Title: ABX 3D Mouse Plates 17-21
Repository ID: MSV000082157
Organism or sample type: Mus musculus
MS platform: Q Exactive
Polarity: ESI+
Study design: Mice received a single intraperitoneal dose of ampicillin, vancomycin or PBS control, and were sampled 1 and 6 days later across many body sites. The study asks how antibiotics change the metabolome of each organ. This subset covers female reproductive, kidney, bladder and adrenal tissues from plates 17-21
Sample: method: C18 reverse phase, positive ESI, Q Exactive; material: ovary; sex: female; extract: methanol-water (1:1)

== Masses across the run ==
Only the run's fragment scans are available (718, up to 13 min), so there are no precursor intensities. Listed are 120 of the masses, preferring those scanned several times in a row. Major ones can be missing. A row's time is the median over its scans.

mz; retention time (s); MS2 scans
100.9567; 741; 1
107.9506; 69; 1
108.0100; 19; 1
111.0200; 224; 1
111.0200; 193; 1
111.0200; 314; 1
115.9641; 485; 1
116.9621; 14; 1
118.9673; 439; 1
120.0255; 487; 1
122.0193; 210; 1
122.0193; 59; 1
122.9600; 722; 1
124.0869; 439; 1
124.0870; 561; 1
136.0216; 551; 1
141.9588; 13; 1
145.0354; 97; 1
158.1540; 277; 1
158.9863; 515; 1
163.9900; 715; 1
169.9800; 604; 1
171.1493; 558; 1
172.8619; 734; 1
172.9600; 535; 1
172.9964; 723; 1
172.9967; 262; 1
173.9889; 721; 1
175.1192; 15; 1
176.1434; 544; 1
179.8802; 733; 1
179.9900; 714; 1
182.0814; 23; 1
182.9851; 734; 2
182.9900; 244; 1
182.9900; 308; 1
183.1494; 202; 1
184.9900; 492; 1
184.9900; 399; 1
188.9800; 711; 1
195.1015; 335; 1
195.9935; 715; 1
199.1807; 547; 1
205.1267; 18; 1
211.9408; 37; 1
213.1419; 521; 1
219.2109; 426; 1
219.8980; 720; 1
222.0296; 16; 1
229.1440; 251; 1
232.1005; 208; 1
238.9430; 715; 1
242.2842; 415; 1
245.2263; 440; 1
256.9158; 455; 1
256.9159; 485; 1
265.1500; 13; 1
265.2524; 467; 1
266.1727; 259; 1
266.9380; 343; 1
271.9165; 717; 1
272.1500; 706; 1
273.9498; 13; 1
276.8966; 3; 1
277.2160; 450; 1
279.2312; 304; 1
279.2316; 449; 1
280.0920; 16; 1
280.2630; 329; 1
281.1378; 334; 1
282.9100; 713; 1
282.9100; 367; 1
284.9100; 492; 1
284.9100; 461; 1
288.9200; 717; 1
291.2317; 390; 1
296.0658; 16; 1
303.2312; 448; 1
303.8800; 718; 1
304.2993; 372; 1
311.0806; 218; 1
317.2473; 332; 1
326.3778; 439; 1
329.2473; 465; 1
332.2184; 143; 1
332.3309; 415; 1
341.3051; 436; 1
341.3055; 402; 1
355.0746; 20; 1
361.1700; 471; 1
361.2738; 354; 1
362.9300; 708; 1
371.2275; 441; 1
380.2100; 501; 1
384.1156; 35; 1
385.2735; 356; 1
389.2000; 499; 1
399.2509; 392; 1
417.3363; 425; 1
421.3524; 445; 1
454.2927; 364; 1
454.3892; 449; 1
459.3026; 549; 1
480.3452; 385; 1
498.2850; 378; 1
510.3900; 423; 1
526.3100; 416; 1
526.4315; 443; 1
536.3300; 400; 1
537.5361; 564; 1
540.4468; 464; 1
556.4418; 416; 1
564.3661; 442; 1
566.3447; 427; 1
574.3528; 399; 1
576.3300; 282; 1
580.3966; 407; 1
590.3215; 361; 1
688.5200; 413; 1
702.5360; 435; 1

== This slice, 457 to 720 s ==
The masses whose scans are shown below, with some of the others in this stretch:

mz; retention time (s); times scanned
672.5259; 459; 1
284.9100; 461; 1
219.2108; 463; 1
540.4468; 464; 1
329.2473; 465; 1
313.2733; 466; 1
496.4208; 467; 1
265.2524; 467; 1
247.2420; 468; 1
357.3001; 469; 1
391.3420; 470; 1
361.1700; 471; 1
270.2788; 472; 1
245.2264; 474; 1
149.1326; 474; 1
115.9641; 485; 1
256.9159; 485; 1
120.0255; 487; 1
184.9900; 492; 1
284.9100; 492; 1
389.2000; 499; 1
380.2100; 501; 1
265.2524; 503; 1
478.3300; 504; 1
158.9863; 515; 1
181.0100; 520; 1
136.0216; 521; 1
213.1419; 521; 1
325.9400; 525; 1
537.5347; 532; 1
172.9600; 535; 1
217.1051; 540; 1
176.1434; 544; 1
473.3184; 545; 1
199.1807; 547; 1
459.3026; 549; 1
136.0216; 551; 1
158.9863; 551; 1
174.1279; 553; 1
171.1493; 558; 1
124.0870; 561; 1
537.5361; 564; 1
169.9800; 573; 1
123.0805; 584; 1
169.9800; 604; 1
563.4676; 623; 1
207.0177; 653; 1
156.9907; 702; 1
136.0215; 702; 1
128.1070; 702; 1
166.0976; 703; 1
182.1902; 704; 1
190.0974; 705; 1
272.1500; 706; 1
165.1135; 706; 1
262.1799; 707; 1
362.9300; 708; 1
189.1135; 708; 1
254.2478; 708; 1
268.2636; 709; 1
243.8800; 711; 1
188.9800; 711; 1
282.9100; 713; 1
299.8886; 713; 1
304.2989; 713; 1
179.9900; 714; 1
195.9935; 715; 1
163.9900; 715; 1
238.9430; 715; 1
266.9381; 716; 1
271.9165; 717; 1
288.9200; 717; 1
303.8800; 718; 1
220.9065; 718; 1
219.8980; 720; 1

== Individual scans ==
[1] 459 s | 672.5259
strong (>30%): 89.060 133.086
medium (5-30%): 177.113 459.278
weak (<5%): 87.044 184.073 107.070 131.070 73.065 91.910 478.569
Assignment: Ion C34H74NO11+, likely [M+NH4]+ of C34H70O11; structure open. (p = 0.92). Class: Organooxygen compounds.
Possible structures for C34H70O11 [M+NH4]+ (probability): 28% CCCCCCCCCCCCCCOCCOCCOCCOCCOCCOCCOCCOCCOCCOCCO | 5% CCCCCCCCCCCCC(C)OCCOCCOCCOCCOCCOCCOCCOCCOCCOCCO (in silico) | 67% other
Fragment ions: 87.044 = C4H7O2+ | 89.060 = C4H9O2+ | 133.086 = C6H13O3+ | 177.113 = C8H17O4+ | 459.278 = C20H43O11+

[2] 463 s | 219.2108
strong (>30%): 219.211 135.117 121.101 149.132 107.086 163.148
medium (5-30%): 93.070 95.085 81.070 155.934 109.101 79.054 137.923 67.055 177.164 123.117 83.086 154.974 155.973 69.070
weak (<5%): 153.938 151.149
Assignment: Composition C16H27+; not identified further. (p = 1.00).
Fragment ions: 67.055 = C5H7+ (loss of C11H20) | 69.070 = C5H9+ (loss of C11H18) | 79.054 = C6H7+ (loss of C10H20) | 81.070 = C6H9+ (loss of C10H18) | 83.086 = C6H11+ (loss of C10H16) | 93.070 = C7H9+ (loss of C9H18) | 95.085 = C7H11+ (loss of C9H16) | 107.086 = C8H11+ (loss of C8H16) | 109.101 = C8H13+ (loss of C8H14) | 121.101 = C9H13+ (loss of C7H14) | 123.117 = C9H15+ (loss of C7H12) | 135.117 = C10H15+ (loss of C6H12) | 149.132 = C11H17+ (loss of C5H10) | 151.149 = C11H19+ (loss of C5H8) | 163.148 = C12H19+ (loss of C4H8) | 177.164 = C13H21+ (loss of C3H6) | 219.211 = C16H27+ precursor

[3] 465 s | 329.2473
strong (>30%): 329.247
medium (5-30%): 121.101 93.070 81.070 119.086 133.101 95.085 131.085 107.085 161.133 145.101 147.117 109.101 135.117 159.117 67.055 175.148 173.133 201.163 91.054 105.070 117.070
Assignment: Composition C22H33O2+; not identified further. (p = 1.00). Class: Fatty Acyls.
Fragment ions: 67.055 = C5H7+ | 81.070 = C6H9+ | 91.054 = C7H7+ | 93.070 = C7H9+ | 95.085 = C7H11+ | 105.070 = C8H9+ | 107.085 = C8H11+ | 109.101 = C8H13+ | 117.070 = C9H9+ | 119.086 = C9H11+ | 121.101 = C9H13+ | 131.085 = C10H11+ (loss of C12H22O2) | 133.101 = C10H13+ (loss of C12H20O2) | 135.117 = C10H15+ (loss of C12H18O2) | 145.101 = C11H13+ (loss of C11H20O2) | 147.117 = C11H15+ (loss of C11H18O2) | 159.117 = C12H15+ (loss of C10H18O2) | 161.133 = C12H17+ (loss of C10H16O2) | 173.133 = C13H17+ (loss of C9H16O2) | 175.148 = C13H19+ (loss of C9H14O2) | 201.163 = C15H21+ (loss of C7H12O2) | 329.247 = C22H33O2+ precursor

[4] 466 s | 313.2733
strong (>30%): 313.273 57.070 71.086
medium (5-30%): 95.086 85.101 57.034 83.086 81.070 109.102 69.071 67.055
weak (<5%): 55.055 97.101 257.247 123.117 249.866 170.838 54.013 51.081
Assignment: Composition C19H37O3+; not identified further. (p = 1.00).
Fragment ions: 55.055 = C4H7+ | 57.034 = C3H5O+ | 57.070 = C4H9+ | 67.055 = C5H7+ | 69.071 = C5H9+ | 71.086 = C5H11+ | 81.070 = C6H9+ | 83.086 = C6H11+ | 85.101 = C6H13+ | 95.086 = C7H11+ | 97.101 = C7H13+ | 109.102 = C8H13+ | 123.117 = C9H15+ (loss of C10H22O3) | 257.247 = C16H33O2+ (loss of C3H4O) | 313.273 = C19H37O3+ precursor

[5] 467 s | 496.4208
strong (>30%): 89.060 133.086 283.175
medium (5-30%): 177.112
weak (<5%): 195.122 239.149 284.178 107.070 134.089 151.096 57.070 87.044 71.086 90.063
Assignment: Ion C26H58NO7+, likely [M+NH4]+ of C26H54O7; structure open. (p = 0.92). Class: Organooxygen compounds.
Fragment ions: 195.122 = C8H19O5+ | 283.175 = C12H27O7+

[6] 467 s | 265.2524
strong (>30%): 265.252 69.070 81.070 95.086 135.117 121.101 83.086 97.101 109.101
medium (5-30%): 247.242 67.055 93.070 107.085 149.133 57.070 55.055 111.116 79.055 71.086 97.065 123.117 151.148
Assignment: Composition C18H33O+; not identified further. (p = 1.00). Class: Fatty Acyls.
Fragment ions: 55.055 = C4H7+ | 57.070 = C4H9+ | 67.055 = C5H7+ (loss of C13H26O) | 69.070 = C5H9+ (loss of C13H24O) | 71.086 = C5H11+ (loss of C13H22O) | 79.055 = C6H7+ (loss of C12H26O) | 81.070 = C6H9+ (loss of C12H24O) | 83.086 = C6H11+ (loss of C12H22O) | 93.070 = C7H9+ (loss of C11H24O) | 95.086 = C7H11+ (loss of C11H22O) | 97.065 = C6H9O+ (loss of C12H24) | 97.101 = C7H13+ (loss of C11H20O) | 107.085 = C8H11+ (loss of C10H22O) | 109.101 = C8H13+ (loss of C10H20O) | 111.116 = C8H15+ (loss of C10H18O) | 121.101 = C9H13+ (loss of C9H20O) | 123.117 = C9H15+ (loss of C9H18O) | 135.117 = C10H15+ (loss of C8H18O) | 149.133 = C11H17+ (loss of C7H16O) | 151.148 = C11H19+ (loss of C7H14O) | 247.242 = C18H31+ (loss of H2O) | 265.252 = C18H33O+ precursor

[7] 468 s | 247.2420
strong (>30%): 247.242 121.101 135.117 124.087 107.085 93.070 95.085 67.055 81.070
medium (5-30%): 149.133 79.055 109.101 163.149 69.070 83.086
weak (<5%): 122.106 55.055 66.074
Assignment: Composition C18H31+; not identified further. (p = 1.00).
Fragment ions: 67.055 = C5H7+ (loss of C13H24) | 69.070 = C5H9+ (loss of C13H22) | 79.055 = C6H7+ (loss of C12H24) | 81.070 = C6H9+ (loss of C12H22) | 83.086 = C6H11+ (loss of C12H20) | 93.070 = C7H9+ (loss of C11H22) | 95.085 = C7H11+ (loss of C11H20) | 107.085 = C8H11+ (loss of C10H20) | 109.101 = C8H13+ (loss of C10H18) | 121.101 = C9H13+ (loss of C9H18) | 135.117 = C10H15+ (loss of C8H16) | 149.133 = C11H17+ (loss of C7H14) | 163.149 = C12H19+ (loss of C6H12) | 247.242 = C18H31+ precursor

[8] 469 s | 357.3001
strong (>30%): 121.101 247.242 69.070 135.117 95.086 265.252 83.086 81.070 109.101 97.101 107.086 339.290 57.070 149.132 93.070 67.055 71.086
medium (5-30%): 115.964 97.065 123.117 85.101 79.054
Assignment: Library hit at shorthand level: MG 18:1 | C21H40O4 | [M+H]+. Double-bond position and branching are not determined. Compound class: monoacylglycerol.
Fragment ions: 57.070 = C4H9+ | 67.055 = C5H7+ | 69.070 = C5H9+ | 71.086 = C5H11+ | 79.054 = C6H7+ | 81.070 = C6H9+ | 83.086 = C6H11+ | 85.101 = C6H13+ | 93.070 = C7H9+ | 95.086 = C7H11+ | 97.065 = C6H9O+ | 97.101 = C7H13+ | 107.086 = C8H11+ | 109.101 = C8H13+ | 121.101 = C9H13+ | 123.117 = C9H15+ | 135.117 = C10H15+ | 149.132 = C11H17+ | 247.242 = C18H31+ | 265.252 = C18H33O+ (loss of C3H8O3) | 339.290 = C21H39O3+ (loss of H2O)

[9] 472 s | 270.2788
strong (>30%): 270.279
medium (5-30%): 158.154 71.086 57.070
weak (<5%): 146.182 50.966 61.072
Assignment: Ion C17H36NO+, likely [M+H]+ of C17H35NO; structure open. (p = 0.97).
Possible structures for C17H35NO [M+H]+ (probability): 28% N,N-bis(2-ethylhexyl)formamide, CCCCC(CC)CN(C=O)CC(CC)CCCC | 6% N,N-dioctylformamide, CCCCCCCCN(C=O)CCCCCCCC | 4% N-octylnonanamide, CCCCCCCCNC(=O)CCCCCCCC | 62% other
Fragment ions: 57.070 = C4H9+ | 71.086 = C5H11+ (loss of C12H25NO) | 158.154 = C9H20NO+ (loss of C8H16) | 270.279 = C17H36NO+ precursor

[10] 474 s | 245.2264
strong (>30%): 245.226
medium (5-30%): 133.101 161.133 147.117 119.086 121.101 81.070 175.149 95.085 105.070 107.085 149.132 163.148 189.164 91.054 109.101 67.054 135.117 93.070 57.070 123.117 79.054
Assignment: Composition C18H29+; not identified further. (p = 1.00).
Fragment ions: 57.070 = C4H9+ (loss of C14H20) | 67.054 = C5H7+ (loss of C13H22) | 79.054 = C6H7+ (loss of C12H22) | 81.070 = C6H9+ (loss of C12H20) | 91.054 = C7H7+ (loss of C11H22) | 93.070 = C7H9+ (loss of C11H20) | 95.085 = C7H11+ (loss of C11H18) | 105.070 = C8H9+ (loss of C10H20) | 107.085 = C8H11+ (loss of C10H18) | 109.101 = C8H13+ (loss of C10H16) | 119.086 = C9H11+ (loss of C9H18) | 121.101 = C9H13+ (loss of C9H16) | 123.117 = C9H15+ (loss of C9H14) | 133.101 = C10H13+ (loss of C8H16) | 135.117 = C10H15+ (loss of C8H14) | 147.117 = C11H15+ (loss of C7H14) | 149.132 = C11H17+ (loss of C7H12) | 161.133 = C12H17+ (loss of C6H12) | 163.148 = C12H19+ (loss of C6H10) | 175.149 = C13H19+ (loss of C5H10) | 189.164 = C14H21+ (loss of C4H8) | 245.226 = C18H29+ precursor

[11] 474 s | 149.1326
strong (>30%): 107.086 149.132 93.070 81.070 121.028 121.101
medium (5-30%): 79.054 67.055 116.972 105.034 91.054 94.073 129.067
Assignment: Composition C11H17+; not identified further. (p = 1.00).
Fragment ions: 67.055 = C5H7+ (loss of C6H10) | 79.054 = C6H7+ (loss of C5H10) | 81.070 = C6H9+ (loss of C5H8) | 91.054 = C7H7+ (loss of C4H10) | 93.070 = C7H9+ (loss of C4H8) | 107.086 = C8H11+ (loss of C3H6) | 121.101 = C9H13+ (loss of C2H4) | 149.132 = C11H17+ precursor

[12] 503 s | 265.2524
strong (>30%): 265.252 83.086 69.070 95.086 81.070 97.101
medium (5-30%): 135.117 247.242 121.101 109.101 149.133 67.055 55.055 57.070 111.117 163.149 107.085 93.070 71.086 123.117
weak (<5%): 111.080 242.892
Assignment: Lipid FA 18:1 (C18H34O2, [M+H-H2O]+), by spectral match. Class: fatty acid.
Fragment ions: 55.055 = C4H7+ | 57.070 = C4H9+ | 67.055 = C5H7+ (loss of C13H26O) | 69.070 = C5H9+ (loss of C13H24O) | 71.086 = C5H11+ (loss of C13H22O) | 81.070 = C6H9+ (loss of C12H24O) | 83.086 = C6H11+ (loss of C12H22O) | 93.070 = C7H9+ (loss of C11H24O) | 95.086 = C7H11+ (loss of C11H22O) | 97.101 = C7H13+ (loss of C11H20O) | 107.085 = C8H11+ (loss of C10H22O) | 109.101 = C8H13+ (loss of C10H20O) | 111.080 = C7H11O+ (loss of C11H22) | 111.117 = C8H15+ (loss of C10H18O) | 121.101 = C9H13+ (loss of C9H20O) | 123.117 = C9H15+ (loss of C9H18O) | 135.117 = C10H15+ (loss of C8H18O) | 149.133 = C11H17+ (loss of C7H16O) | 163.149 = C12H19+ (loss of C6H14O) | 247.242 = C18H31+ (loss of H2O) | 265.252 = C18H33O+ precursor

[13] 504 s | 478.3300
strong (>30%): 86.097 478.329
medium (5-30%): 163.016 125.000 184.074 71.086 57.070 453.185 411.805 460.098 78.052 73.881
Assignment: Composition C24H49NO6P+; not identified further. (p = 1.00). Class: Glycerophospholipids.
Fragment ions: 57.070 = C4H9+ | 71.086 = C5H11+ | 86.097 = C5H12N+ | 125.000 = C2H6O4P+ | 163.016 = C5H8O4P+ | 184.074 = C5H15NO4P+ | 478.329 = C24H49NO6P+ precursor

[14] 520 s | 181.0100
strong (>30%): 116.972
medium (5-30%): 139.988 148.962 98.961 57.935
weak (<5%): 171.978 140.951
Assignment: Likely inorganic or metal-containing ion. (p = 0.80)

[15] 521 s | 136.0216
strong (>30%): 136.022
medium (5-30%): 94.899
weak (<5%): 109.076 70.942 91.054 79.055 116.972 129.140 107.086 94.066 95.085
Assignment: Likely inorganic or metal-containing ion. This scan alone may not settle the call. (p = 0.78)

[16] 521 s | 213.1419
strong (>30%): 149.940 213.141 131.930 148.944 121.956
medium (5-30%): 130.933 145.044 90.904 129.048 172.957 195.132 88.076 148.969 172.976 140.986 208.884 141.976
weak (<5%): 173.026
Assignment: Likely inorganic or metal-containing ion. This scan alone may not settle the call. (p = 0.78)

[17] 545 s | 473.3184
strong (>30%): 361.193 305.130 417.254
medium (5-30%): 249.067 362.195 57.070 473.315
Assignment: Ion C29H46O3P+, likely [M+H]+ of C29H45O3P; structure open. (p = 0.93). Class: Benzene and substituted derivatives.
Possible structures for C29H45O3P [M+H]+ (probability): 25% CC(C)(C)c1ccc(OP(C)(=O)Oc2ccc(C(C)(C)C)cc2C(C)(C)C)c(C(C)(C)C)c1 | 14% bis(2,4-ditert-butylphenyl) methyl phosphite, COP(Oc1ccc(C(C)(C)C)cc1C(C)(C)C)Oc1ccc(C(C)(C)C)cc1C(C)(C)C | 11% Cc1cc(C(C)(C)C)c(OP(O)Oc2ccc(C(C)(C)C)cc2C(C)(C)C)c(C(C)(C)C)c1 | 50% other
Fragment ions: 57.070 = C4H9+ | 249.067 = C13H14O3P+ | 305.130 = C17H22O3P+ (loss of C12H24) | 361.193 = C21H30O3P+ (loss of C8H16) | 417.254 = C25H38O3P+ (loss of C4H8) | 473.315 = C29H46O3P+ precursor

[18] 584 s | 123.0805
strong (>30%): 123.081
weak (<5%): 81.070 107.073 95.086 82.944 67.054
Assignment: Composition C8H11O+; not identified further. (p = 0.99).
Possible structures for C8H10O [M+H]+ (probability): 14% octa-3,6,7-trien-2-one, C=C=CCC=CC(C)=O | 10% 1,2,3,5-tetrahydropentalen-2-ol, OC1CC2=CCC=C2C1 | 7% spiro[bicyclo[2.2.1]hept-2-ene-7,2'-oxirane], C1=CC2CCC1C21CO1 | 3% tetracyclo[3.3.0.02,8.04,6]octan-3-ol, OC1C2C3CC4C1C4C32 | 66% other
Fragment ions: 67.054 = C5H7+ (loss of C3H4O) | 81.070 = C6H9+ (loss of C2H2O) | 95.086 = C7H11+ (loss of CO) | 123.081 = C8H11O+ precursor

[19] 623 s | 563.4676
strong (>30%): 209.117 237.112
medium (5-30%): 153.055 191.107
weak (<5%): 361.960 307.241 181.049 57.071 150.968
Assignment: Ion C35H63O5+, likely [M+H]+ of C35H62O5; structure open. (p = 0.95).
Fragment ions: 57.071 = C4H9+ | 153.055 = C8H9O3+ | 181.049 = C9H9O4+ | 191.107 = C12H15O2+ | 209.117 = C12H17O3+ | 237.112 = C13H17O4+

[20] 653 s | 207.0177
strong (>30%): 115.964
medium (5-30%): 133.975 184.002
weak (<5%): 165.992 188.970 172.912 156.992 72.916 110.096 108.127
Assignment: Likely inorganic or metal-containing ion. (p = 0.80)

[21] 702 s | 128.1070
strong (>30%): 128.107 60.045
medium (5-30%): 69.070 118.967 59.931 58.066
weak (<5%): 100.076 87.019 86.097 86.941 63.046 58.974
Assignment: Composition C7H14NO+; not identified further. (p = 1.00).
Possible structures for C7H13NO [M+H]+ (probability): 17% N-cyclopentylacetamide, CC(=O)NC1CCCC1 | 4% 2,4,4-trimethyl-5,6-dihydro-1,3-oxazine, CC1=NC(C)(C)CCO1 | 79% other
Fragment ions: 58.066 = C3H8N+ (loss of C4H6O) | 60.045 = C2H6NO+ (loss of C5H8) | 69.070 = C5H9+ (loss of C2H5NO) | 86.097 = C5H12N+ (loss of C2H2O) | 100.076 = C5H10NO+ (loss of C2H4) | 128.107 = C7H14NO+ precursor

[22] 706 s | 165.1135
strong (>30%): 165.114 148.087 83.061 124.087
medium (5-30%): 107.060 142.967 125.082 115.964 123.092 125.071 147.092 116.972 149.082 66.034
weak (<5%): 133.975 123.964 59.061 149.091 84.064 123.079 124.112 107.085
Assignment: Composition C8H13N4+; not identified further. (p = 1.00).
Fragment ions: 66.034 = C4H4N+ (loss of C4H9N3) | 83.061 = C4H7N2+ (loss of C4H6N2) | 107.060 = C6H7N2+ (loss of C2H6N2) | 123.092 = C7H11N2+ (loss of CH2N2) | 124.087 = C6H10N3+ (loss of C2H3N) | 125.082 = C5H9N4+ (loss of C3H4) | 148.087 = C8H10N3+ (loss of NH3) | 149.082 = C7H9N4+ (loss of CH4) | 165.114 = C8H13N4+ precursor

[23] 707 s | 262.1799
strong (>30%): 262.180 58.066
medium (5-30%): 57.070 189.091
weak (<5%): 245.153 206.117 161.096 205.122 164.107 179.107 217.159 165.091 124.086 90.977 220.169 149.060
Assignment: Composition C16H24NO2+; not identified further. (p = 1.00).
Fragment ions: 57.070 = C4H9+ | 58.066 = C3H8N+ | 161.096 = C11H13O+ (loss of C5H11NO) | 164.107 = C10H14NO+ (loss of C6H10O) | 189.091 = C12H13O2+ (loss of C4H11N) | 205.122 = C13H17O2+ (loss of C3H7N) | 206.117 = C12H16NO2+ (loss of C4H8) | 245.153 = C16H21O2+ (loss of NH3) | 262.180 = C16H24NO2+ precursor

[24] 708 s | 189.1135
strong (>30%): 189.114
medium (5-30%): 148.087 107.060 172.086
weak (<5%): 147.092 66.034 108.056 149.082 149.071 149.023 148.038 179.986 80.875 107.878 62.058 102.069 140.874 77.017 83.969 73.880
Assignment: Composition C10H13N4+; not identified further. (p = 0.99).
Fragment ions: 66.034 = C4H4N+ (loss of C6H9N3) | 107.060 = C6H7N2+ (loss of C4H6N2) | 108.056 = C5H6N3+ (loss of C5H7N) | 147.092 = C9H11N2+ (loss of CH2N2) | 148.087 = C8H10N3+ (loss of C2H3N) | 149.082 = C7H9N4+ (loss of C3H4) | 172.086 = C10H10N3+ (loss of NH3) | 189.114 = C10H13N4+ precursor

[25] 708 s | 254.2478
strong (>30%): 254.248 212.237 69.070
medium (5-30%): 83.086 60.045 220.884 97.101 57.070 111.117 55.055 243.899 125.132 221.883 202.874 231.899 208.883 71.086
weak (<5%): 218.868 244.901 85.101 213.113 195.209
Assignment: Composition C16H32NO+; not identified further. (p = 1.00).
Possible structures (probability): 19% N-[(Z)-tetradec-9-enyl]acetamide, CCCCC=CCCCCCCCCNC(C)=O as [M+H]+ | 4% N-(3-hydroxytetradecan-2-yl)acetamide, CCCCCCCCCCCC(O)C(C)NC(C)=O as [M+H-H2O]+ | 77% other
Fragment ions: 55.055 = C4H7+ (loss of C12H25NO) | 57.070 = C4H9+ (loss of C12H23NO) | 60.045 = C2H6NO+ (loss of C14H26) | 69.070 = C5H9+ (loss of C11H23NO) | 71.086 = C5H11+ (loss of C11H21NO) | 83.086 = C6H11+ (loss of C10H21NO) | 85.101 = C6H13+ (loss of C10H19NO) | 97.101 = C7H13+ (loss of C9H19NO) | 111.117 = C8H15+ (loss of C8H17NO) | 125.132 = C9H17+ (loss of C7H15NO) | 212.237 = C14H30N+ (loss of C2H2O) | 254.248 = C16H32NO+ precursor

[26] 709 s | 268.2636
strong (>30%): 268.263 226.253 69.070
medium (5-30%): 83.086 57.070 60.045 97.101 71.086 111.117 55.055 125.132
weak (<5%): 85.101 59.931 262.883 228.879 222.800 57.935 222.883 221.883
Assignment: Composition C17H34NO+; not identified further. (p = 1.00).
Fragment ions: 55.055 = C4H7+ | 57.070 = C4H9+ | 60.045 = C2H6NO+ | 69.070 = C5H9+ (loss of C12H25NO) | 71.086 = C5H11+ (loss of C12H23NO) | 83.086 = C6H11+ (loss of C11H23NO) | 85.101 = C6H13+ (loss of C11H21NO) | 97.101 = C7H13+ (loss of C10H21NO) | 111.117 = C8H15+ (loss of C9H19NO) | 125.132 = C9H17+ (loss of C8H17NO) | 226.253 = C15H32N+ (loss of C2H2O) | 268.263 = C17H34NO+ precursor

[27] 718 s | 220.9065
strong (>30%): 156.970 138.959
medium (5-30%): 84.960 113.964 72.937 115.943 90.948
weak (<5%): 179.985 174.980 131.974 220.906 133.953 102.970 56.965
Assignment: Likely inorganic or metal-containing ion. (p = 0.80)

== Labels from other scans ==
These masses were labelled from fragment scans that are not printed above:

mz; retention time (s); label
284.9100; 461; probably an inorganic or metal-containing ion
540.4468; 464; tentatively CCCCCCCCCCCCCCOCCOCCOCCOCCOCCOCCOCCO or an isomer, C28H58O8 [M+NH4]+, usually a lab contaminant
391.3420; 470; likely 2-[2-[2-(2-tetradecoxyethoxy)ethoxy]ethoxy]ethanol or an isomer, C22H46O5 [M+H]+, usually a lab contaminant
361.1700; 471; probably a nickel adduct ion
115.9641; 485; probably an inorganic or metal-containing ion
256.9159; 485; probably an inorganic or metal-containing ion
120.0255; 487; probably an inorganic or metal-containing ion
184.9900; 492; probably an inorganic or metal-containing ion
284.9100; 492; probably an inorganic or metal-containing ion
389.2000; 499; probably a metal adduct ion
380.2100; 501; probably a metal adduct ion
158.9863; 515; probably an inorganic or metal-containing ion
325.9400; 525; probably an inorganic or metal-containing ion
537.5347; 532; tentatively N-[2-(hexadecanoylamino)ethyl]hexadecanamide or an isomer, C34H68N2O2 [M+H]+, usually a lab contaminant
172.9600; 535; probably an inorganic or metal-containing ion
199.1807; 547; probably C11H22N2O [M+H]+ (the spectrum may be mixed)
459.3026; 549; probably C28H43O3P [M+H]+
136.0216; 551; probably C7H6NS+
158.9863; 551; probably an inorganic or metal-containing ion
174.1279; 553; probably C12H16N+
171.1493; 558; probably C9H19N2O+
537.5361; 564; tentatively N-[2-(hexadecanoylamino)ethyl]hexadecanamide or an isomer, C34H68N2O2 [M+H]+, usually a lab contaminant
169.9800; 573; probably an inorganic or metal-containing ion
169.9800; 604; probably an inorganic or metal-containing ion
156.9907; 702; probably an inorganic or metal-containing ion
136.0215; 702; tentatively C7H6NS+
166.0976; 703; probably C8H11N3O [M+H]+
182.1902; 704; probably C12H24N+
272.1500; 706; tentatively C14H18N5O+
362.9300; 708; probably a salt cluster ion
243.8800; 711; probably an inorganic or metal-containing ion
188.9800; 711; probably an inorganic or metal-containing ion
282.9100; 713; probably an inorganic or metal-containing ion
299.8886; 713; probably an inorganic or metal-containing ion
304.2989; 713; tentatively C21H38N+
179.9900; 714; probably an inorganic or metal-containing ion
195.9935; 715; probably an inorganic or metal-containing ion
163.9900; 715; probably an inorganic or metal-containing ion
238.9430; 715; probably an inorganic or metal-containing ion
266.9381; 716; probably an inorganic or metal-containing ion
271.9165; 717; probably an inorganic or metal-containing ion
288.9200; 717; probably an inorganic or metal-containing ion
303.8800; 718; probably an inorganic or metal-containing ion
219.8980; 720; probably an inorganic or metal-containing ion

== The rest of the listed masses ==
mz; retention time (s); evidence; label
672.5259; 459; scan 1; probably C34H70O11 [M+NH4]+, in a PEG-type series, so probably a contaminant
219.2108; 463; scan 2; C16H27+
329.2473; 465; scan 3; C22H33O2+
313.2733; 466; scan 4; C19H37O3+
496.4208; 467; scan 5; probably C26H54O7 [M+NH4]+, in a PEG-type series, so probably a contaminant
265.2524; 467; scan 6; C18H33O+
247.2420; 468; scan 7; C18H31+
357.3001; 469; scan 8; putatively MG 18:1, C21H40O4 [M+H]+
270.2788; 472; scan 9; probably C17H35NO [M+H]+
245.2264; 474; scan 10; C18H29+
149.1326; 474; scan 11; C11H17+
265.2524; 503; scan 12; putatively FA 18:1, C18H34O2 [M+H-H2O]+
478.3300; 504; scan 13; C24H49NO6P+
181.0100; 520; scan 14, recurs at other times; probably an inorganic or metal-containing ion (perhaps background, or a peak's tail)
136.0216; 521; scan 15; probably an inorganic or metal-containing ion
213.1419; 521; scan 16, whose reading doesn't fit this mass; not assigned
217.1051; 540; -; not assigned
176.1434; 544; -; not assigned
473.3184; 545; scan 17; probably C29H45O3P [M+H]+
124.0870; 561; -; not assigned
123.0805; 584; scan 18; C8H11O+
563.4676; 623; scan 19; probably C35H62O5 [M+H]+
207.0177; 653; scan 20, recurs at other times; probably an inorganic or metal-containing ion (perhaps background, or a peak's tail)
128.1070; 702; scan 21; C7H14NO+
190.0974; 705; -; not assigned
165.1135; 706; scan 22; C8H13N4+
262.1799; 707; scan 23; C16H24NO2+
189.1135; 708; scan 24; C10H13N4+
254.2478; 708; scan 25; C16H32NO+
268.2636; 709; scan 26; C17H34NO+
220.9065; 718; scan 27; probably an inorganic or metal-containing ion